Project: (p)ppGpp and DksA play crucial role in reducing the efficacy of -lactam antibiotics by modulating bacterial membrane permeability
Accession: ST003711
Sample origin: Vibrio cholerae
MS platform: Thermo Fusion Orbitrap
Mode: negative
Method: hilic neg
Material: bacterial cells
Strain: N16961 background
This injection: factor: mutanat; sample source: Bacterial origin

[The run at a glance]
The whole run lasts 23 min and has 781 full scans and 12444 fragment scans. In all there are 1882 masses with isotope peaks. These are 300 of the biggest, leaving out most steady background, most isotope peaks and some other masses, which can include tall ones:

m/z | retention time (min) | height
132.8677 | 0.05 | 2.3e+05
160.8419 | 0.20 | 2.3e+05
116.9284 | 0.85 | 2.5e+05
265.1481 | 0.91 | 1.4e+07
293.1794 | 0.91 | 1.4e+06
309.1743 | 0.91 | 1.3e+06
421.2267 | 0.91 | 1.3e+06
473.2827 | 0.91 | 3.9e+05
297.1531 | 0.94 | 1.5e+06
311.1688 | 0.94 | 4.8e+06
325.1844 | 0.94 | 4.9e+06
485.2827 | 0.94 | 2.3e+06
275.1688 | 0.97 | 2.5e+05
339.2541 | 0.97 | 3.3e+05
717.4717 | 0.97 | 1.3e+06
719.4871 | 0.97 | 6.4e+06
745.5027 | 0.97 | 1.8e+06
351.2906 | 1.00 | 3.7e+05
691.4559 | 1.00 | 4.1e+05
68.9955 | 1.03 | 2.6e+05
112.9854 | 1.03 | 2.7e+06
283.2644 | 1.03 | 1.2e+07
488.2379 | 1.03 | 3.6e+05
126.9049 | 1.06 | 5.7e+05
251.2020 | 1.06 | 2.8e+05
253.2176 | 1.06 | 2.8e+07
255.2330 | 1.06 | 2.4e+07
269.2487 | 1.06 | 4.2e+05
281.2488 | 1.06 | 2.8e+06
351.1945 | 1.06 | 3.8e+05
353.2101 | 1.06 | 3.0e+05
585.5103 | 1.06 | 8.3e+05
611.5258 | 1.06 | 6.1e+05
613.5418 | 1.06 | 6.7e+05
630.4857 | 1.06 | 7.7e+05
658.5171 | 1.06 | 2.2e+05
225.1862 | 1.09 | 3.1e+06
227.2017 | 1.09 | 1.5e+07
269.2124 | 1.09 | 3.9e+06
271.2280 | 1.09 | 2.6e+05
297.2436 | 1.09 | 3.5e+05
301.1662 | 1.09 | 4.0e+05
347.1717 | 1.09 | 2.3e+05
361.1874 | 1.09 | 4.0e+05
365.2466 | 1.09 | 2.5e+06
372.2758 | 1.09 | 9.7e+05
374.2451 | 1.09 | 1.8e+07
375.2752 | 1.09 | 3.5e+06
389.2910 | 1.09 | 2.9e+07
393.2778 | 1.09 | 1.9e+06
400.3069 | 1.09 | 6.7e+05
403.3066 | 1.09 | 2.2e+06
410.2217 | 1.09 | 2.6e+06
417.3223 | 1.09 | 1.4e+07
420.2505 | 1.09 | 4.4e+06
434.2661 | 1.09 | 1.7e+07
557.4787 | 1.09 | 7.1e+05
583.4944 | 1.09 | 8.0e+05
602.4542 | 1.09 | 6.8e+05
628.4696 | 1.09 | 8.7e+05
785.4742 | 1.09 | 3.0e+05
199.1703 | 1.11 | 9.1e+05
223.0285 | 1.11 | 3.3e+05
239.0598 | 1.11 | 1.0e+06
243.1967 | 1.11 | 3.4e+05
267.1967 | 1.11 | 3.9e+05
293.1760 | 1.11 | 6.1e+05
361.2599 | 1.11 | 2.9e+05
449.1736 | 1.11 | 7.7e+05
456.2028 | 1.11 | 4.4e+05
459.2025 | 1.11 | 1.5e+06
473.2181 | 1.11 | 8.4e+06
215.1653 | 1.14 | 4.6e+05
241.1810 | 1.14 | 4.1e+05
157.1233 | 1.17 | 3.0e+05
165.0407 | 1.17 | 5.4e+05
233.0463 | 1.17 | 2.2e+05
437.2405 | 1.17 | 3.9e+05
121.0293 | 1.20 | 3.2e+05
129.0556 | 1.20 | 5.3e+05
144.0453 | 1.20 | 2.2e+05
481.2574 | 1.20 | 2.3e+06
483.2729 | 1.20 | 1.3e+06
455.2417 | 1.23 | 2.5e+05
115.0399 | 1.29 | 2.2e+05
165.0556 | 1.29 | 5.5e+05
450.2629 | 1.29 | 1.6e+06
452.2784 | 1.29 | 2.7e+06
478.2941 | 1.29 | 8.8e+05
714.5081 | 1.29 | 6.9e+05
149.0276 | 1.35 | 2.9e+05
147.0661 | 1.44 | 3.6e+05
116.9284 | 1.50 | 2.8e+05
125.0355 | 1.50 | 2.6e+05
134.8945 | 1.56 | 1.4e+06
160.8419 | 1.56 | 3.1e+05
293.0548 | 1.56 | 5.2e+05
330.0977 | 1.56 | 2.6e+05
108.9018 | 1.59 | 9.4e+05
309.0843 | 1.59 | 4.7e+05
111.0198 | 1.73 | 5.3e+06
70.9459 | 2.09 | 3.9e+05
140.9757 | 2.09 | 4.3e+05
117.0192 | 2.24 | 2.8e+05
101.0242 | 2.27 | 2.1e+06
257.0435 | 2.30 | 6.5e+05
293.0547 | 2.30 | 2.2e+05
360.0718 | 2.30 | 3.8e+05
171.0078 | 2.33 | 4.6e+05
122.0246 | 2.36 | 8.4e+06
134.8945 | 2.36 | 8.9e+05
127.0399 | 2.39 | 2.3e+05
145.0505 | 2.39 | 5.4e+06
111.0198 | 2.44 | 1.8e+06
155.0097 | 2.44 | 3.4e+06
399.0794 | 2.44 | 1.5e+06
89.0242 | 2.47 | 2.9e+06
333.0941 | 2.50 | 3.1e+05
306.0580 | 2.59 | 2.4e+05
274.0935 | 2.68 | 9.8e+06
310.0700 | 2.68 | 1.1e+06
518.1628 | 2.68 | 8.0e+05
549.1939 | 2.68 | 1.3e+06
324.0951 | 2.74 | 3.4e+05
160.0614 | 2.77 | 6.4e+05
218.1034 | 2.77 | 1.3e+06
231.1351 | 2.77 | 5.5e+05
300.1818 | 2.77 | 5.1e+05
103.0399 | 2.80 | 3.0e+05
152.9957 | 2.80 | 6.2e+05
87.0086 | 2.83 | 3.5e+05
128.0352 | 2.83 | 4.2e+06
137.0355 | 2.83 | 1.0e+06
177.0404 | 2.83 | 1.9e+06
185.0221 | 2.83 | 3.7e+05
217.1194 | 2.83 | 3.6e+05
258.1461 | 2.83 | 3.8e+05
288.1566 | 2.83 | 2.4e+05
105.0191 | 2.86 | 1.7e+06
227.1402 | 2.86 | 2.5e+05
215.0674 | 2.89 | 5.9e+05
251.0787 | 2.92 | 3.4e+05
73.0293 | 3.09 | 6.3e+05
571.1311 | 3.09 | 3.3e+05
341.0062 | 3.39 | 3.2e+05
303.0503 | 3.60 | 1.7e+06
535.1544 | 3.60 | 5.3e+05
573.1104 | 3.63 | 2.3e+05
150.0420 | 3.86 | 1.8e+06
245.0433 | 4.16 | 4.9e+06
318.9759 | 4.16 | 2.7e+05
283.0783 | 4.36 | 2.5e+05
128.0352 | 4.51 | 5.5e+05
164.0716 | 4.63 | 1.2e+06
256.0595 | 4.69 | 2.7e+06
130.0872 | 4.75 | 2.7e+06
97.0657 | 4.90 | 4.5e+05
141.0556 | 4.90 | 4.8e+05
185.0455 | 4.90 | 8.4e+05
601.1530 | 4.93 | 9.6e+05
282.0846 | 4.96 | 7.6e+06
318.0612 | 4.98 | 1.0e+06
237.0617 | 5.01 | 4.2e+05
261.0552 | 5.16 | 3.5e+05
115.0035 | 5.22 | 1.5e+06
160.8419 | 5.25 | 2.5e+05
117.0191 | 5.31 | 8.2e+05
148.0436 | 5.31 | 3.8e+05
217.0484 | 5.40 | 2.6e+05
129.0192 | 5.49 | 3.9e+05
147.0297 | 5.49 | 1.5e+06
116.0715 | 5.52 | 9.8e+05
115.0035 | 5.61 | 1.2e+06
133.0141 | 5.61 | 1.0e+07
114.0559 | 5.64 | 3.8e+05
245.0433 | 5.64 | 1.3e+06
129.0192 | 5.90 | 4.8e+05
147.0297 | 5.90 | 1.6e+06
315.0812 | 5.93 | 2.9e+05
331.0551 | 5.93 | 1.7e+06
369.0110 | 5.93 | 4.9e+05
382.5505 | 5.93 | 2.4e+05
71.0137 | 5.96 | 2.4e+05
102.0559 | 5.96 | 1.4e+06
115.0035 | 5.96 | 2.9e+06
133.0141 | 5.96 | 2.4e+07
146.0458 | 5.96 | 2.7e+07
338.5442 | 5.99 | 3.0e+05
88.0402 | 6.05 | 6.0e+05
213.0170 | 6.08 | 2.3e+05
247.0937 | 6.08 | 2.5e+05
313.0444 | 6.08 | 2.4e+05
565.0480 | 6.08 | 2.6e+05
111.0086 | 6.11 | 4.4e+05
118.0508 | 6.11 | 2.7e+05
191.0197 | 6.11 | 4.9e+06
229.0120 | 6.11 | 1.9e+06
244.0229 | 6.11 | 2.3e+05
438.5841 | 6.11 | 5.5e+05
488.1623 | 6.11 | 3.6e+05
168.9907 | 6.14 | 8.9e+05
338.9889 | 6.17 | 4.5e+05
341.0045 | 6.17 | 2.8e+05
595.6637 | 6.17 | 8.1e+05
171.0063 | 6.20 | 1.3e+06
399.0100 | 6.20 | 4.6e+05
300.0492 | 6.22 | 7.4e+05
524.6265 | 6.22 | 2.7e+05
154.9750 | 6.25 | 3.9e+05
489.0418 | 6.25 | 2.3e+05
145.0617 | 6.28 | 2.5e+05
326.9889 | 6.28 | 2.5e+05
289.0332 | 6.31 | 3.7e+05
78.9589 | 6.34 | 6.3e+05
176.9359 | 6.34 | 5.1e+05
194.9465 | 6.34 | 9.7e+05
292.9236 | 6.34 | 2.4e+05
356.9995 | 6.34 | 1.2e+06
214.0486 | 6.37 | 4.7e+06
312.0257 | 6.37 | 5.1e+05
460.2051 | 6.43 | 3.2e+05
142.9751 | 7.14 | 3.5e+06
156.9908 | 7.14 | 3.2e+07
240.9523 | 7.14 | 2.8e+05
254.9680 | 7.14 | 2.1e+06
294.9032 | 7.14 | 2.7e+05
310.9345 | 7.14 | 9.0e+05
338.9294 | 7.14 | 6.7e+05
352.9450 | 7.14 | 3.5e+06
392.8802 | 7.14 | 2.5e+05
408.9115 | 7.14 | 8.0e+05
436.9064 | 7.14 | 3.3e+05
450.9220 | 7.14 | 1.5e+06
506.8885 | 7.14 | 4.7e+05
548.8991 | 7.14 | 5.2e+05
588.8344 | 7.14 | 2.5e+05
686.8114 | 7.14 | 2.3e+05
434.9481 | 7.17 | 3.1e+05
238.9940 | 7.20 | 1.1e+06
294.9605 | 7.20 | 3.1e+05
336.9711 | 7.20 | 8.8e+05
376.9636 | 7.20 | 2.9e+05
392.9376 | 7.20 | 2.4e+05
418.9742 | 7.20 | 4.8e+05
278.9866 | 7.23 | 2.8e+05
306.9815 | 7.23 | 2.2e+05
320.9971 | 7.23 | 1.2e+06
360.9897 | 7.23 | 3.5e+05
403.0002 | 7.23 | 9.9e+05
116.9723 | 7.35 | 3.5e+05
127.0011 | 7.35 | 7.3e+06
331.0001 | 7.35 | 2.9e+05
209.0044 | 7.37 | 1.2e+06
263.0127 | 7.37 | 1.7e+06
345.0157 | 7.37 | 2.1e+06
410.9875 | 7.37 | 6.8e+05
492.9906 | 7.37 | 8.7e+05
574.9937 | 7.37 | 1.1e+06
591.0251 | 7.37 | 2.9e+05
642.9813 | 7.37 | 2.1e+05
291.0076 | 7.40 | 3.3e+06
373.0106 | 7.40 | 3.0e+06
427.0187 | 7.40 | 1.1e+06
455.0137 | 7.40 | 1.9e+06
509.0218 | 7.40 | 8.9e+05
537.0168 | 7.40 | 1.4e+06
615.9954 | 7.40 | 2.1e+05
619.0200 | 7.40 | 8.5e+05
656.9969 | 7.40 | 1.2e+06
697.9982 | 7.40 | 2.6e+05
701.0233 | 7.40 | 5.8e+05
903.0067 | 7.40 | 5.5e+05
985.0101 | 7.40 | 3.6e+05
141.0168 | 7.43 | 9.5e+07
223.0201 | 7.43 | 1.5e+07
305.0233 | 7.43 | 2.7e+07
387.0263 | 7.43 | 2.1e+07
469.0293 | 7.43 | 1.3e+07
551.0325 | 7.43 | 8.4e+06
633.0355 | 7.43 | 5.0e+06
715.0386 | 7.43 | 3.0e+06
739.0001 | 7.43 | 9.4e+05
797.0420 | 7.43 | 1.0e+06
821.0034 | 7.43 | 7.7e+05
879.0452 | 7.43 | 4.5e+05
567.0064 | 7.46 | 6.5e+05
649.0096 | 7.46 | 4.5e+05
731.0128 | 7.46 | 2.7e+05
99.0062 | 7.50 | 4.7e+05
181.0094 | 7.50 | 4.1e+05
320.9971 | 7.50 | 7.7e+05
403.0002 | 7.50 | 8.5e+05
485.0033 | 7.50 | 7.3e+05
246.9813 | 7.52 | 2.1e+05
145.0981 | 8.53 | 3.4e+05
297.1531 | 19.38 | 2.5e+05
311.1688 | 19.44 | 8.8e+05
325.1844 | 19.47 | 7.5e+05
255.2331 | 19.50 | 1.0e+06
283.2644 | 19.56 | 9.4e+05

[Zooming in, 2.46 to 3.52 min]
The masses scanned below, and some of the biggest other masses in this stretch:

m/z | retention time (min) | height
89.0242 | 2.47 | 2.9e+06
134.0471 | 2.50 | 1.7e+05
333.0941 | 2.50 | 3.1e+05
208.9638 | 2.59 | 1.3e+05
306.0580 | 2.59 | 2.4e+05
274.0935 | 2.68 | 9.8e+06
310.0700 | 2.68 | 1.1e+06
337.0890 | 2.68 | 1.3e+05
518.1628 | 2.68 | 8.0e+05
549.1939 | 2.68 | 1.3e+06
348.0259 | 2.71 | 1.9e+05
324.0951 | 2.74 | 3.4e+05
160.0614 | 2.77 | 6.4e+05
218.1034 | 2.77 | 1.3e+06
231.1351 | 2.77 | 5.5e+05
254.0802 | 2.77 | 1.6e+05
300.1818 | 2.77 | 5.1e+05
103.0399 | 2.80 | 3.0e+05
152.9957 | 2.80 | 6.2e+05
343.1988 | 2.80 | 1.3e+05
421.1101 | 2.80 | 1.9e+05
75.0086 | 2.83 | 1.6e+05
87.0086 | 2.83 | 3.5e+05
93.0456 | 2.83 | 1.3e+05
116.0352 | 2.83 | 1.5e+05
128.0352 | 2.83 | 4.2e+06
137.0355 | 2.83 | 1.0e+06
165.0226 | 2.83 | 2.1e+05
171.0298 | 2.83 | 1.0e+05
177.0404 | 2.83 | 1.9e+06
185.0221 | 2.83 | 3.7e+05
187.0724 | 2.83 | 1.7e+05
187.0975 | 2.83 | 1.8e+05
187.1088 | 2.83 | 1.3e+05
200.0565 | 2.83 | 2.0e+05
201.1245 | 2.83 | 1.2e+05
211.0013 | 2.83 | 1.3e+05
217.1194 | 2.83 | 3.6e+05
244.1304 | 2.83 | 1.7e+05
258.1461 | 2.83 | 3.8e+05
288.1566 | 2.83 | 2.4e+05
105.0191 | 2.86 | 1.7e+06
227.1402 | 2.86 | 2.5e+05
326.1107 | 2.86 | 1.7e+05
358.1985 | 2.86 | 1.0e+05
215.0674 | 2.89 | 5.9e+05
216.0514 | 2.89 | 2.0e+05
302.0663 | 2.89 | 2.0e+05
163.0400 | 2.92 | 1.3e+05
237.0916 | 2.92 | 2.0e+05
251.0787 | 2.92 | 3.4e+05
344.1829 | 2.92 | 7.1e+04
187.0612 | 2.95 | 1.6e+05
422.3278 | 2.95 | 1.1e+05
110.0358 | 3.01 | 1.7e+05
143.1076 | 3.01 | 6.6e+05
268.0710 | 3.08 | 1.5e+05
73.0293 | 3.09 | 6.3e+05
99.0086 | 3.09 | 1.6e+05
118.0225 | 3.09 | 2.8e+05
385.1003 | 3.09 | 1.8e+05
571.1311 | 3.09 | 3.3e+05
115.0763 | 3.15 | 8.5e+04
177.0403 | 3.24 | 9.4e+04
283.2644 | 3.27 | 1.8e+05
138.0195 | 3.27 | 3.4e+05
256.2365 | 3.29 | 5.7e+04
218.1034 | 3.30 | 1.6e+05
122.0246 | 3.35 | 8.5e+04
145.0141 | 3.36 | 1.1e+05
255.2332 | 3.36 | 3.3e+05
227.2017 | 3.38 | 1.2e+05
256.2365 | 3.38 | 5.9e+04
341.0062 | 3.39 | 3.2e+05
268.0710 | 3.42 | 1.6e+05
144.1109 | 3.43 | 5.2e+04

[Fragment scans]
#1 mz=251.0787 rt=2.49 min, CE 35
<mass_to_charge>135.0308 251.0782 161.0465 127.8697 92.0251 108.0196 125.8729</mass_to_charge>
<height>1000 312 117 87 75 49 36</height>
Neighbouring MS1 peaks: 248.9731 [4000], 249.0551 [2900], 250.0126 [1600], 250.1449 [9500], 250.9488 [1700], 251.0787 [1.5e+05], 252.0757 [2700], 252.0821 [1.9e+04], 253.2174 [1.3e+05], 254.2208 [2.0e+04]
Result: Fragment formulas: 161.0465 C7H5N4O-, 135.0308 C5H3N4O-, 108.0196 C4H2N3O-, 92.0251 C4H2N3-. Deoxyinosine, C10H12N4O4, [M-H]-, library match (level 2). SMILES O=c1[nH]cnc2c1ncn2C1CC(O)C(CO)O1

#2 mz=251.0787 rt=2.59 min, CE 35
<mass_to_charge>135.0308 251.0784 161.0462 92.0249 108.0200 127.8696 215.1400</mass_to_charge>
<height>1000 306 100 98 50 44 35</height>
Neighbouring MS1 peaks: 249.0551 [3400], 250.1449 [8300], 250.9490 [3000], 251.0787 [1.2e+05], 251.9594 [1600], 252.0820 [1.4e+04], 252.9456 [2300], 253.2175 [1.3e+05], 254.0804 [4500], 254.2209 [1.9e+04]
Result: Peaks explained: 161.0462 C7H5N4O-, 135.0308 C5H3N4O-, 92.0249 C4H2N3-. C10H12N4O4, seen as [M-H]-. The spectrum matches Deoxyinosine, O=c1[nH]cnc2c1ncn2C1CC(O)C(CO)O1 (MSI level 2).

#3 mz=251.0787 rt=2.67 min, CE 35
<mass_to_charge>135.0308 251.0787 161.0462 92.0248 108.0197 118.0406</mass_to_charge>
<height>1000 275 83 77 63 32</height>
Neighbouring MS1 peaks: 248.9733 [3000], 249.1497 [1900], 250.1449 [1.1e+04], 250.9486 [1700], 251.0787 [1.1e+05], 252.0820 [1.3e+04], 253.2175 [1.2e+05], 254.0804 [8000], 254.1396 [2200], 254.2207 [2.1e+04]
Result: Assigned product ions: 161.0462 C7H5N4O-, 135.0308 C5H3N4O-, 92.0248 C4H2N3-. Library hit: Deoxyinosine; C10H12N4O4; [M-H]-; O=c1[nH]cnc2c1ncn2C1CC(O)C(CO)O1.

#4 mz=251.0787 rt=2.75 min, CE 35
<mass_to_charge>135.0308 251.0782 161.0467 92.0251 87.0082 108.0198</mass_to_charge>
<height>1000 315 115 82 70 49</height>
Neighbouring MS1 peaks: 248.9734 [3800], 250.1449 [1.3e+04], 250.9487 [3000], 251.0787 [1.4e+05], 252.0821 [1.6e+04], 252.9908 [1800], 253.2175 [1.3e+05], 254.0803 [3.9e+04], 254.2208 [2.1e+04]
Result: Fragments: 161.0467 C7H5N4O-, 135.0308 C5H3N4O-, 108.0198 C4H2N3O-, 92.0251 C4H2N3-. Neutral formula C10H12N4O4 ([M-H]-); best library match Deoxyinosine, SMILES n1(C2CC(O)C(CO)O2)cnc2c(=O)[nH]cnc21.

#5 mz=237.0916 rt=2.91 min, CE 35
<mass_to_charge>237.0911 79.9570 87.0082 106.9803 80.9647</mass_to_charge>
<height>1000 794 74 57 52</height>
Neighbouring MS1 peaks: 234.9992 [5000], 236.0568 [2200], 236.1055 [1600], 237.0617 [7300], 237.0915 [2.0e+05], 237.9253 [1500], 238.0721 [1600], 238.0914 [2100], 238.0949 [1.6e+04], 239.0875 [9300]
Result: Fragments: 106.9803 C2H3O3S-, 87.0082 C3H3O3-. C8H18N2O4S, seen as [M-H]-; assigned to 4-(2-Hydroxyethyl)-1-piperazineethanesulfonic acid, O=S(=O)(O)CCN1CCN(CCO)CC1. Likely class: Diazinanes.
Chance of each structure for C8H18N2O4S [M-H]-:
- 4-(2-Hydroxyethyl)-1-piperazineethanesulfonic acid, O=S(=O)(O)CCN1CCN(CCO)CC1 93%
- none of these 7%

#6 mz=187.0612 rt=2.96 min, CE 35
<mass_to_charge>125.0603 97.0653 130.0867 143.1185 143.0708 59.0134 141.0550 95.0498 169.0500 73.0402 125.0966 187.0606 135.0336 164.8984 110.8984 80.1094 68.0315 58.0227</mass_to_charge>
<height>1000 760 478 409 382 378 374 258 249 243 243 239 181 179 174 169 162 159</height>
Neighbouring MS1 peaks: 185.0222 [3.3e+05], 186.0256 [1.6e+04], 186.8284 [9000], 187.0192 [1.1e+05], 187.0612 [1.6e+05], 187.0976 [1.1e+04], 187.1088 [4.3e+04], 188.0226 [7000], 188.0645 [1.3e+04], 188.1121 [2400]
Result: Assigned product ions: 143.0708 C7H11O3-, 125.0603 C7H9O2-, 97.0653 C6H9O-, 59.0134 C2H3O2-. Ion formula C8H11O5-; adduct and structure open.

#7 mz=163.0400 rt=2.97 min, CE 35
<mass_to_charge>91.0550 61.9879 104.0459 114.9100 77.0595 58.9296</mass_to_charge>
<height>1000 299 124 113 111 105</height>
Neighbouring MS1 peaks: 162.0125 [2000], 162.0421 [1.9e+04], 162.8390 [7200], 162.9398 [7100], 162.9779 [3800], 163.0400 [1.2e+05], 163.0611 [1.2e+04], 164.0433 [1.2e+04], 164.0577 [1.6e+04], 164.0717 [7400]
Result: Ion formula C9H7O3-; adduct and structure open.

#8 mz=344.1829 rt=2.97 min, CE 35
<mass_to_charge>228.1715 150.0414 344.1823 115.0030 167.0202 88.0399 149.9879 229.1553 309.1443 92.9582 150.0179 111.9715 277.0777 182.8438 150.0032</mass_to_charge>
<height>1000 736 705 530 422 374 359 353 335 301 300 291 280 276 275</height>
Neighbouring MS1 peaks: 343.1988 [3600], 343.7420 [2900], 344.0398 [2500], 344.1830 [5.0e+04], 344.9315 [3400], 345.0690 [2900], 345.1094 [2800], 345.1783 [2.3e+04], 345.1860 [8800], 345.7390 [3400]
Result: Mass differences fit H2O + NH3 to 309.1443. Best ion formula, uncertain: C15H26N3O6-. The call may need more than this one scan.

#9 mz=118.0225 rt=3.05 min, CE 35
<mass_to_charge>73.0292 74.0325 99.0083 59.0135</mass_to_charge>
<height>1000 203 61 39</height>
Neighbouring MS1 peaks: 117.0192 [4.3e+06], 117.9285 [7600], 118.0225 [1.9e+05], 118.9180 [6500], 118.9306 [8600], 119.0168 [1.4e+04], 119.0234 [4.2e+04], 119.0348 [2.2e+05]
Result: Best ion formula, uncertain: C4H5O4-. What was isolated is the M+1 isotope of that ion.

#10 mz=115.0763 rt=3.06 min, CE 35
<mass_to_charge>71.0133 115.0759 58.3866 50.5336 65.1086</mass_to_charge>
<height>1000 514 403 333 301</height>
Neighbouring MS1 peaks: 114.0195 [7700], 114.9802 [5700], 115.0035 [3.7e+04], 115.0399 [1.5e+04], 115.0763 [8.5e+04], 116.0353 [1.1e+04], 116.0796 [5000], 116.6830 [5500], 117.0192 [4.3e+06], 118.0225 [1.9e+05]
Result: Ion formula C6H11O2-; adduct and structure open. This scan alone may not settle the call.

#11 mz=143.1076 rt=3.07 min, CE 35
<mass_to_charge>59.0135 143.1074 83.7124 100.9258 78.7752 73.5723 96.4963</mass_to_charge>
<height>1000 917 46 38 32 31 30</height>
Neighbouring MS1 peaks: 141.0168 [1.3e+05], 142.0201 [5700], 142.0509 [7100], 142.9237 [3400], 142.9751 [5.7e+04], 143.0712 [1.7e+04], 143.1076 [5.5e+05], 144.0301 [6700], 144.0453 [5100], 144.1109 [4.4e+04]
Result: Best ion formula, uncertain: C8H15O2-.

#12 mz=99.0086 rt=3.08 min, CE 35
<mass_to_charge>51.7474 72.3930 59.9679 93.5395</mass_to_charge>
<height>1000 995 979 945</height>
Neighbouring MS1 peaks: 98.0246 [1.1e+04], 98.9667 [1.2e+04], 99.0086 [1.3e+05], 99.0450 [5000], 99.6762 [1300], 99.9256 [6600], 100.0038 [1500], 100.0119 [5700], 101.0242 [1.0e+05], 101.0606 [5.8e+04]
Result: Best ion formula, uncertain: C4H3O3-. This ion alone may not settle the call. Much of the strong signal is not assigned to this ion.

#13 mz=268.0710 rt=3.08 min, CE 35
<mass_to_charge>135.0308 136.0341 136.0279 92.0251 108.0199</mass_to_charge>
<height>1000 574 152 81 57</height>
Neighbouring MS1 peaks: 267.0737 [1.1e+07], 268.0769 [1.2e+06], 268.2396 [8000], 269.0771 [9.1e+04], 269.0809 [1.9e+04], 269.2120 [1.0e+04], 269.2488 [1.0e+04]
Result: Unassigned. The spectrum may be mixed.

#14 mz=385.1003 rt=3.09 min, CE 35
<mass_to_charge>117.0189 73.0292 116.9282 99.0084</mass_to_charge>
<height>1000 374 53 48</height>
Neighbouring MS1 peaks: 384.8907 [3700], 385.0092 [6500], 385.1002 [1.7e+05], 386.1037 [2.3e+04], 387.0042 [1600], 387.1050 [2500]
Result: No annotation.

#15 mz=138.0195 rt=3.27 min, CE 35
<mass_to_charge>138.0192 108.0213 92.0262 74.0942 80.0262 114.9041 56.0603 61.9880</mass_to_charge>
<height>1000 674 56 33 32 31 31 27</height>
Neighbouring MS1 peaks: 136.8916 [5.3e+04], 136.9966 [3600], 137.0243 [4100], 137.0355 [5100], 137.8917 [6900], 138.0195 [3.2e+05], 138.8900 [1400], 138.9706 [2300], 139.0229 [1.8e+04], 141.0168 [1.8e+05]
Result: Likely formula C6H5NO3 ([M-H]-, ion C6H4NO3-).

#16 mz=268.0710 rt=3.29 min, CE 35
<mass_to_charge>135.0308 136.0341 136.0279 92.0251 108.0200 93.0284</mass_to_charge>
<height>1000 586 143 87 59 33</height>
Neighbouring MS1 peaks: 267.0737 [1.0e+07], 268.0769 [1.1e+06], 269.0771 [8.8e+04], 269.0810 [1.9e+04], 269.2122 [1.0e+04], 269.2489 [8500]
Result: Unknown. The spectrum may be mixed.

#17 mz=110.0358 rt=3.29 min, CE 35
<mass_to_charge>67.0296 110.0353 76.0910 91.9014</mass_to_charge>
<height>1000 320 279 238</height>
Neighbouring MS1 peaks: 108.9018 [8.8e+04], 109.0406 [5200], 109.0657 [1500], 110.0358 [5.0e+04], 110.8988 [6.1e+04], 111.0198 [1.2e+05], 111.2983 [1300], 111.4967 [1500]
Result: Mass differences fit HNCO to 67.0296. Likely formula C4H5N3O ([M-H]-, ion C4H4N3O-). This scan alone may not settle the call.

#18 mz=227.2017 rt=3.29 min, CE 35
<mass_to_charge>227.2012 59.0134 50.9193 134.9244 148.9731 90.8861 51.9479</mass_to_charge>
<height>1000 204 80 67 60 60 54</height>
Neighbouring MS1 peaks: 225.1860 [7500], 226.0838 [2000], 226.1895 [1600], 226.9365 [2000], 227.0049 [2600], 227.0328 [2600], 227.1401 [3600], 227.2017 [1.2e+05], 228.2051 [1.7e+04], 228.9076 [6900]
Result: Ion formula C14H27O2-; adduct and structure open.

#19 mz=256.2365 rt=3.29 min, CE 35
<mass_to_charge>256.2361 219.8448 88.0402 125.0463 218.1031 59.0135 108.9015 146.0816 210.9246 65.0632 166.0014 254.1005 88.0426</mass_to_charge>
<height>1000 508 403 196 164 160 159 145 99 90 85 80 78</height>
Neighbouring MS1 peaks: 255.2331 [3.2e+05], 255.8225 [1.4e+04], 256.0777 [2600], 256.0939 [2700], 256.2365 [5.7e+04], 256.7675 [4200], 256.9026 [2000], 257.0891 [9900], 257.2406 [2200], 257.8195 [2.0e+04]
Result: Ion formula C16H31O2-; adduct and structure open. What was isolated is the M+1 isotope of that ion.

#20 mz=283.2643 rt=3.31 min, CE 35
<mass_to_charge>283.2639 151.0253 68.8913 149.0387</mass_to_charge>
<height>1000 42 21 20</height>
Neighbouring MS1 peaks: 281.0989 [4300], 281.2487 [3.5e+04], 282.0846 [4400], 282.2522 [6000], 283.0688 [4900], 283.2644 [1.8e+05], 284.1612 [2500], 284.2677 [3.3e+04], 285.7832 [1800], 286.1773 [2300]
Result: Best ion formula, uncertain: C18H35O2-. This scan alone may not settle the call.

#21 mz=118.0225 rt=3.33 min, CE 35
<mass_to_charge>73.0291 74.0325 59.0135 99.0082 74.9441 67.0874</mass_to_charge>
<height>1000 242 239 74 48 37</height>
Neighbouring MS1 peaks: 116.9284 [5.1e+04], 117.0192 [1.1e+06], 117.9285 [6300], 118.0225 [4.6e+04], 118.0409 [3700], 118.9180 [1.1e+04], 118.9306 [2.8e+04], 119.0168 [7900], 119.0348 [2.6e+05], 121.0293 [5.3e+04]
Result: Best ion formula, uncertain: C4H5O4-. What was isolated is the M+1 isotope of that ion.

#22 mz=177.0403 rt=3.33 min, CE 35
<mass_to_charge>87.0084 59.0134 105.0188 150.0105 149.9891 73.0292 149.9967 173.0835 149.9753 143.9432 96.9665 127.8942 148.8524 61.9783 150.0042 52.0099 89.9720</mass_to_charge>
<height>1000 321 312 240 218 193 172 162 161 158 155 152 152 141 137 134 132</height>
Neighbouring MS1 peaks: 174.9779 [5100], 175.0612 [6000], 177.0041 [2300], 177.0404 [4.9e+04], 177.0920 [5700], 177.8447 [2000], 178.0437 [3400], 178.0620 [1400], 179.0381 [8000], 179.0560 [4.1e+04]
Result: Fragments: 105.0188 C3H5O4-, 87.0084 C3H3O3-, 73.0292 C3H5O2-, 59.0134 C2H3O2-. Ion formula C6H9O6-; adduct and structure open. Much of the strong signal is not assigned to this ion.

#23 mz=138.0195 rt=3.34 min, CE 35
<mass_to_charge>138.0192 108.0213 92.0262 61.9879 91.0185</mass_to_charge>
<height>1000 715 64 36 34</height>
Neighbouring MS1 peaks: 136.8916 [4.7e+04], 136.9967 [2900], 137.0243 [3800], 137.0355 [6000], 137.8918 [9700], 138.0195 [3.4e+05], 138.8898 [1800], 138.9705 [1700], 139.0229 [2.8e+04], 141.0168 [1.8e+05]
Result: Likely formula C6H5NO3 ([M-H]-, ion C6H4NO3-).

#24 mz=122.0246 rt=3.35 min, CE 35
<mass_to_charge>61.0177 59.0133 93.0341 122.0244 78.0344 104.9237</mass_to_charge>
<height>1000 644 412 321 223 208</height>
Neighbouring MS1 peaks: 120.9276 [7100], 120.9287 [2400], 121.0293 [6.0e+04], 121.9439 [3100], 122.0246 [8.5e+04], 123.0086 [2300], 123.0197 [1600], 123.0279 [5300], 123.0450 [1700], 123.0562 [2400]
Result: Mass differences fit CO2 to 78.0344. Best ion formula, uncertain: C6H4NO2-. This scan alone may not settle the call.

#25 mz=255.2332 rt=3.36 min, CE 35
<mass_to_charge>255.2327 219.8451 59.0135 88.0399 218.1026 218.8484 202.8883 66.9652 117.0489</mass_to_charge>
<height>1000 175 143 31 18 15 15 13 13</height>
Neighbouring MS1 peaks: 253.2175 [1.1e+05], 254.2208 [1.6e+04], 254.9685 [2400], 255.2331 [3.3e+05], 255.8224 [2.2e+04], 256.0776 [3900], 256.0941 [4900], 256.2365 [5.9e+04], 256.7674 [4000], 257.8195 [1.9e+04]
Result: Likely formula C16H32O2 ([M-H]-, ion C16H31O2-).

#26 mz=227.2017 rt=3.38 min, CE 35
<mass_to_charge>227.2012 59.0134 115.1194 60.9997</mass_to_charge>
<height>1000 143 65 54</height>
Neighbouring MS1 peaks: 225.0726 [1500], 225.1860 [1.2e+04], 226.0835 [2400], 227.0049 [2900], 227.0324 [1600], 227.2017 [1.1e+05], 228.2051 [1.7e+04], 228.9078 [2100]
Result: Likely formula C14H28O2 ([M-H]-, ion C14H27O2-).
Chance of each structure for C14H28O2 [M-H]-:
- Dodecyl acetate, CCCCCCCCCCCCOC(C)=O 25%
- none of these 75%

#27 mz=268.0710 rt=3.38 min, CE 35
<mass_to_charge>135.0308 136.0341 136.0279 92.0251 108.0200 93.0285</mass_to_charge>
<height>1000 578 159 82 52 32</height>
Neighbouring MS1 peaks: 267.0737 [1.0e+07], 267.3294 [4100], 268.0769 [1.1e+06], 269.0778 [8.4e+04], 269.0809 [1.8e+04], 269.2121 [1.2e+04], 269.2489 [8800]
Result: Not annotated. The spectrum may be mixed.

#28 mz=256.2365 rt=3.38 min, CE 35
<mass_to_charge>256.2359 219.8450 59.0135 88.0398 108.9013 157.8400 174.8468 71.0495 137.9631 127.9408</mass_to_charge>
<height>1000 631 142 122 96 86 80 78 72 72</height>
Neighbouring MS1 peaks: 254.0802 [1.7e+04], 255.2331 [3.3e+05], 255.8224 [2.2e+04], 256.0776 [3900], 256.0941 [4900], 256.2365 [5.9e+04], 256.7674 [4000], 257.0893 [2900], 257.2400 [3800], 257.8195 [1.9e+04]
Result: Ion formula C16H31O2-; adduct and structure open. What was isolated is the M+1 isotope of that ion.

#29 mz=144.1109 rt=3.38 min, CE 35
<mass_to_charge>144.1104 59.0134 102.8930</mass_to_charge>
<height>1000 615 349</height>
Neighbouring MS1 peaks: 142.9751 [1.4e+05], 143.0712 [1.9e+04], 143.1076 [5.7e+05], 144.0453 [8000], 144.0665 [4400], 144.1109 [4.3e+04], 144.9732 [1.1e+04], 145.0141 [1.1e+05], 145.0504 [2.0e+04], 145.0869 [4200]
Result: Likely formula C8H16O2 ([M-H]-, ion C8H15O2-). What was isolated is the M+1 isotope of that ion.

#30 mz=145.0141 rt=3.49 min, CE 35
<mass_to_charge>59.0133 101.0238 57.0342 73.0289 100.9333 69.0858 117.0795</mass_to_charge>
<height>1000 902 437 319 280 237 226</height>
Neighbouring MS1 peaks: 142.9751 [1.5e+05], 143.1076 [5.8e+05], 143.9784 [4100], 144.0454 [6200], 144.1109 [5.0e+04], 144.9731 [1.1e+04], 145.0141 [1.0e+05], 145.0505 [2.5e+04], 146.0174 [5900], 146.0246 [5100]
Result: Peaks explained: 101.0238 C4H5O3-, 73.0289 C3H5O2-, 59.0133 C2H3O2-, 57.0342 C3H5O-. Ion formula C5H5O5-; adduct and structure open.

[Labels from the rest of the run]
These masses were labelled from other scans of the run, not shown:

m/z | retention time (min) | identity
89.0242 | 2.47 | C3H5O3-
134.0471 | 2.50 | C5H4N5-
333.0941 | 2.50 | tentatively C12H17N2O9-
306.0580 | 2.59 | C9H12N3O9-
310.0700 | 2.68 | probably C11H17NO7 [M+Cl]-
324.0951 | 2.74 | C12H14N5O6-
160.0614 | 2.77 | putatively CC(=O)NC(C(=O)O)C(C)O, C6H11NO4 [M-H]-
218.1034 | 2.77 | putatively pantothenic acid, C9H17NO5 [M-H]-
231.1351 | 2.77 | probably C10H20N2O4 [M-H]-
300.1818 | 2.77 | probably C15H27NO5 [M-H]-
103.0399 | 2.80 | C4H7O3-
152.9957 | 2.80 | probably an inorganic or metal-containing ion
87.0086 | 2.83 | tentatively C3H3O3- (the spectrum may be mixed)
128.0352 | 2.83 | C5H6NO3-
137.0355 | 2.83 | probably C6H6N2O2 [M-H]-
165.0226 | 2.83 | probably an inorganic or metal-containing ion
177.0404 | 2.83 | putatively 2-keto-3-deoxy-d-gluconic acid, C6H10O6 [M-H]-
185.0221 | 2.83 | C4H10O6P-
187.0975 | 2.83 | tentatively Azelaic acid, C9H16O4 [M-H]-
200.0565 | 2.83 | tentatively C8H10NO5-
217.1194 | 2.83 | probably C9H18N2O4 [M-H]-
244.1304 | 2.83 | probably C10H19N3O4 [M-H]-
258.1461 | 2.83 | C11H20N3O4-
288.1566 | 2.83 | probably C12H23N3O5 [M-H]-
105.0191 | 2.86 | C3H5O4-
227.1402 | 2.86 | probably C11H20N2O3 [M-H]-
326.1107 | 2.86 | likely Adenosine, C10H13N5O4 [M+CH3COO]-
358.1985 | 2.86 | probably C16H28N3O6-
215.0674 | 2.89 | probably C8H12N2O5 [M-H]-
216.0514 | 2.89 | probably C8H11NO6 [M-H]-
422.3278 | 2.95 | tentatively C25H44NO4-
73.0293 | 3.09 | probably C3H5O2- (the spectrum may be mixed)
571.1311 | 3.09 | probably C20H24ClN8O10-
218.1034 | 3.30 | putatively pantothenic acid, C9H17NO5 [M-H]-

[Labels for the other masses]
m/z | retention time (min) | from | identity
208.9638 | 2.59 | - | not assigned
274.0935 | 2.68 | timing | probably [M-H]- of the molecule that gives 310.0700 (C11H17NO7)
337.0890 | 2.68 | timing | probably [M+NO3]- of the molecule that gives 310.0700 (C11H17NO7)
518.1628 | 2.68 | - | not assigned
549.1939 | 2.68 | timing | probably [2M-H]- of the molecule that gives 310.0700 (C11H17NO7)
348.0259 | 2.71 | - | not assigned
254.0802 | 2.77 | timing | probably [M+Cl]- of the molecule that gives 218.1034 (putatively pantothenic acid)
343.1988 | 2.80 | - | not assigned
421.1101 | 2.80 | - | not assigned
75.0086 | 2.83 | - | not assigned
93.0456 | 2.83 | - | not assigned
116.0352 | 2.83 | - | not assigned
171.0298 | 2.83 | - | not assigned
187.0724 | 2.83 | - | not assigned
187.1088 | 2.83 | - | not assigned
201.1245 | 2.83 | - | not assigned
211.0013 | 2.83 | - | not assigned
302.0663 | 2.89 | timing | probably [M+Cl]- of the molecule that gives 326.1107 (likely Adenosine)
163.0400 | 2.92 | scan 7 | C9H7O3-
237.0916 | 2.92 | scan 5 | 4-(2-Hydroxyethyl)-1-piperazineethanesulfonic acid, C8H18N2O4S [M-H]-, usually a lab contaminant
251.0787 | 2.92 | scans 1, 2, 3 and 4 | putatively Deoxyinosine, C10H12N4O4 [M-H]-
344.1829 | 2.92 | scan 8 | tentatively C15H26N3O6-
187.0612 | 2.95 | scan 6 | C8H11O5-
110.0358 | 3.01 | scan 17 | probably C4H5N3O [M-H]-
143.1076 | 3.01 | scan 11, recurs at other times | tentatively C8H15O2- (perhaps background, or a peak's tail)
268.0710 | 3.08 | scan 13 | not assigned
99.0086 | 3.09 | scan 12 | tentatively C4H3O3- (the spectrum may be mixed)
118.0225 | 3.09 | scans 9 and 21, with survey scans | probably an isotope peak of 117.0192
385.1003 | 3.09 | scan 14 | not assigned
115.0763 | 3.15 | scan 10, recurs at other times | probably C6H11O2- (perhaps background, or a peak's tail)
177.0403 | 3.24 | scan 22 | probably C6H9O6- (the spectrum may be mixed)
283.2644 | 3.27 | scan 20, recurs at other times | tentatively C18H35O2- (perhaps background, or a peak's tail)
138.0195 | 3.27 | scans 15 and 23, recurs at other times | probably C6H5NO3 [M-H]- (perhaps background, or a peak's tail)
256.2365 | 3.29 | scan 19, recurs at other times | perhaps an isotope peak of C16H31O2- (perhaps background, or a peak's tail)
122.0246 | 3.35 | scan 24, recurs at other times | tentatively C6H4NO2- (perhaps background, or a peak's tail)
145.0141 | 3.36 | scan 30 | C5H5O5-
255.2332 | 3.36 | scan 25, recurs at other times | probably C16H32O2 [M-H]- (perhaps background, or a peak's tail)
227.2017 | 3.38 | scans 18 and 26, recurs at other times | probably C14H28O2 [M-H]- (perhaps background, or a peak's tail)
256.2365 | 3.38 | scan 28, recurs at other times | perhaps an isotope peak of C16H31O2- (perhaps background, or a peak's tail)
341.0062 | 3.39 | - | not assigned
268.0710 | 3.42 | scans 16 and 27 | not assigned
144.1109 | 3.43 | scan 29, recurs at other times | perhaps an isotope peak of C8H15O2- (perhaps background, or a peak's tail)

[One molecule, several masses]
- At 2.68 min, 4 masses probably come from one molecule, C11H17NO7: 310.0700 [M+Cl]-, 274.0935 [M-H]-, 337.0890 [M+NO3]- and 549.1939 [2M-H]-.
- At 2.77 min, 2 masses probably come from one molecule, putatively pantothenic acid (C9H17NO5): 218.1034 [M-H]- and 254.0802 [M+Cl]-.
- At 2.86 min, 2 masses probably come from one molecule, likely Adenosine (C10H13N5O4): 326.1107 [M+CH3COO]- and 302.0663 [M+Cl]-.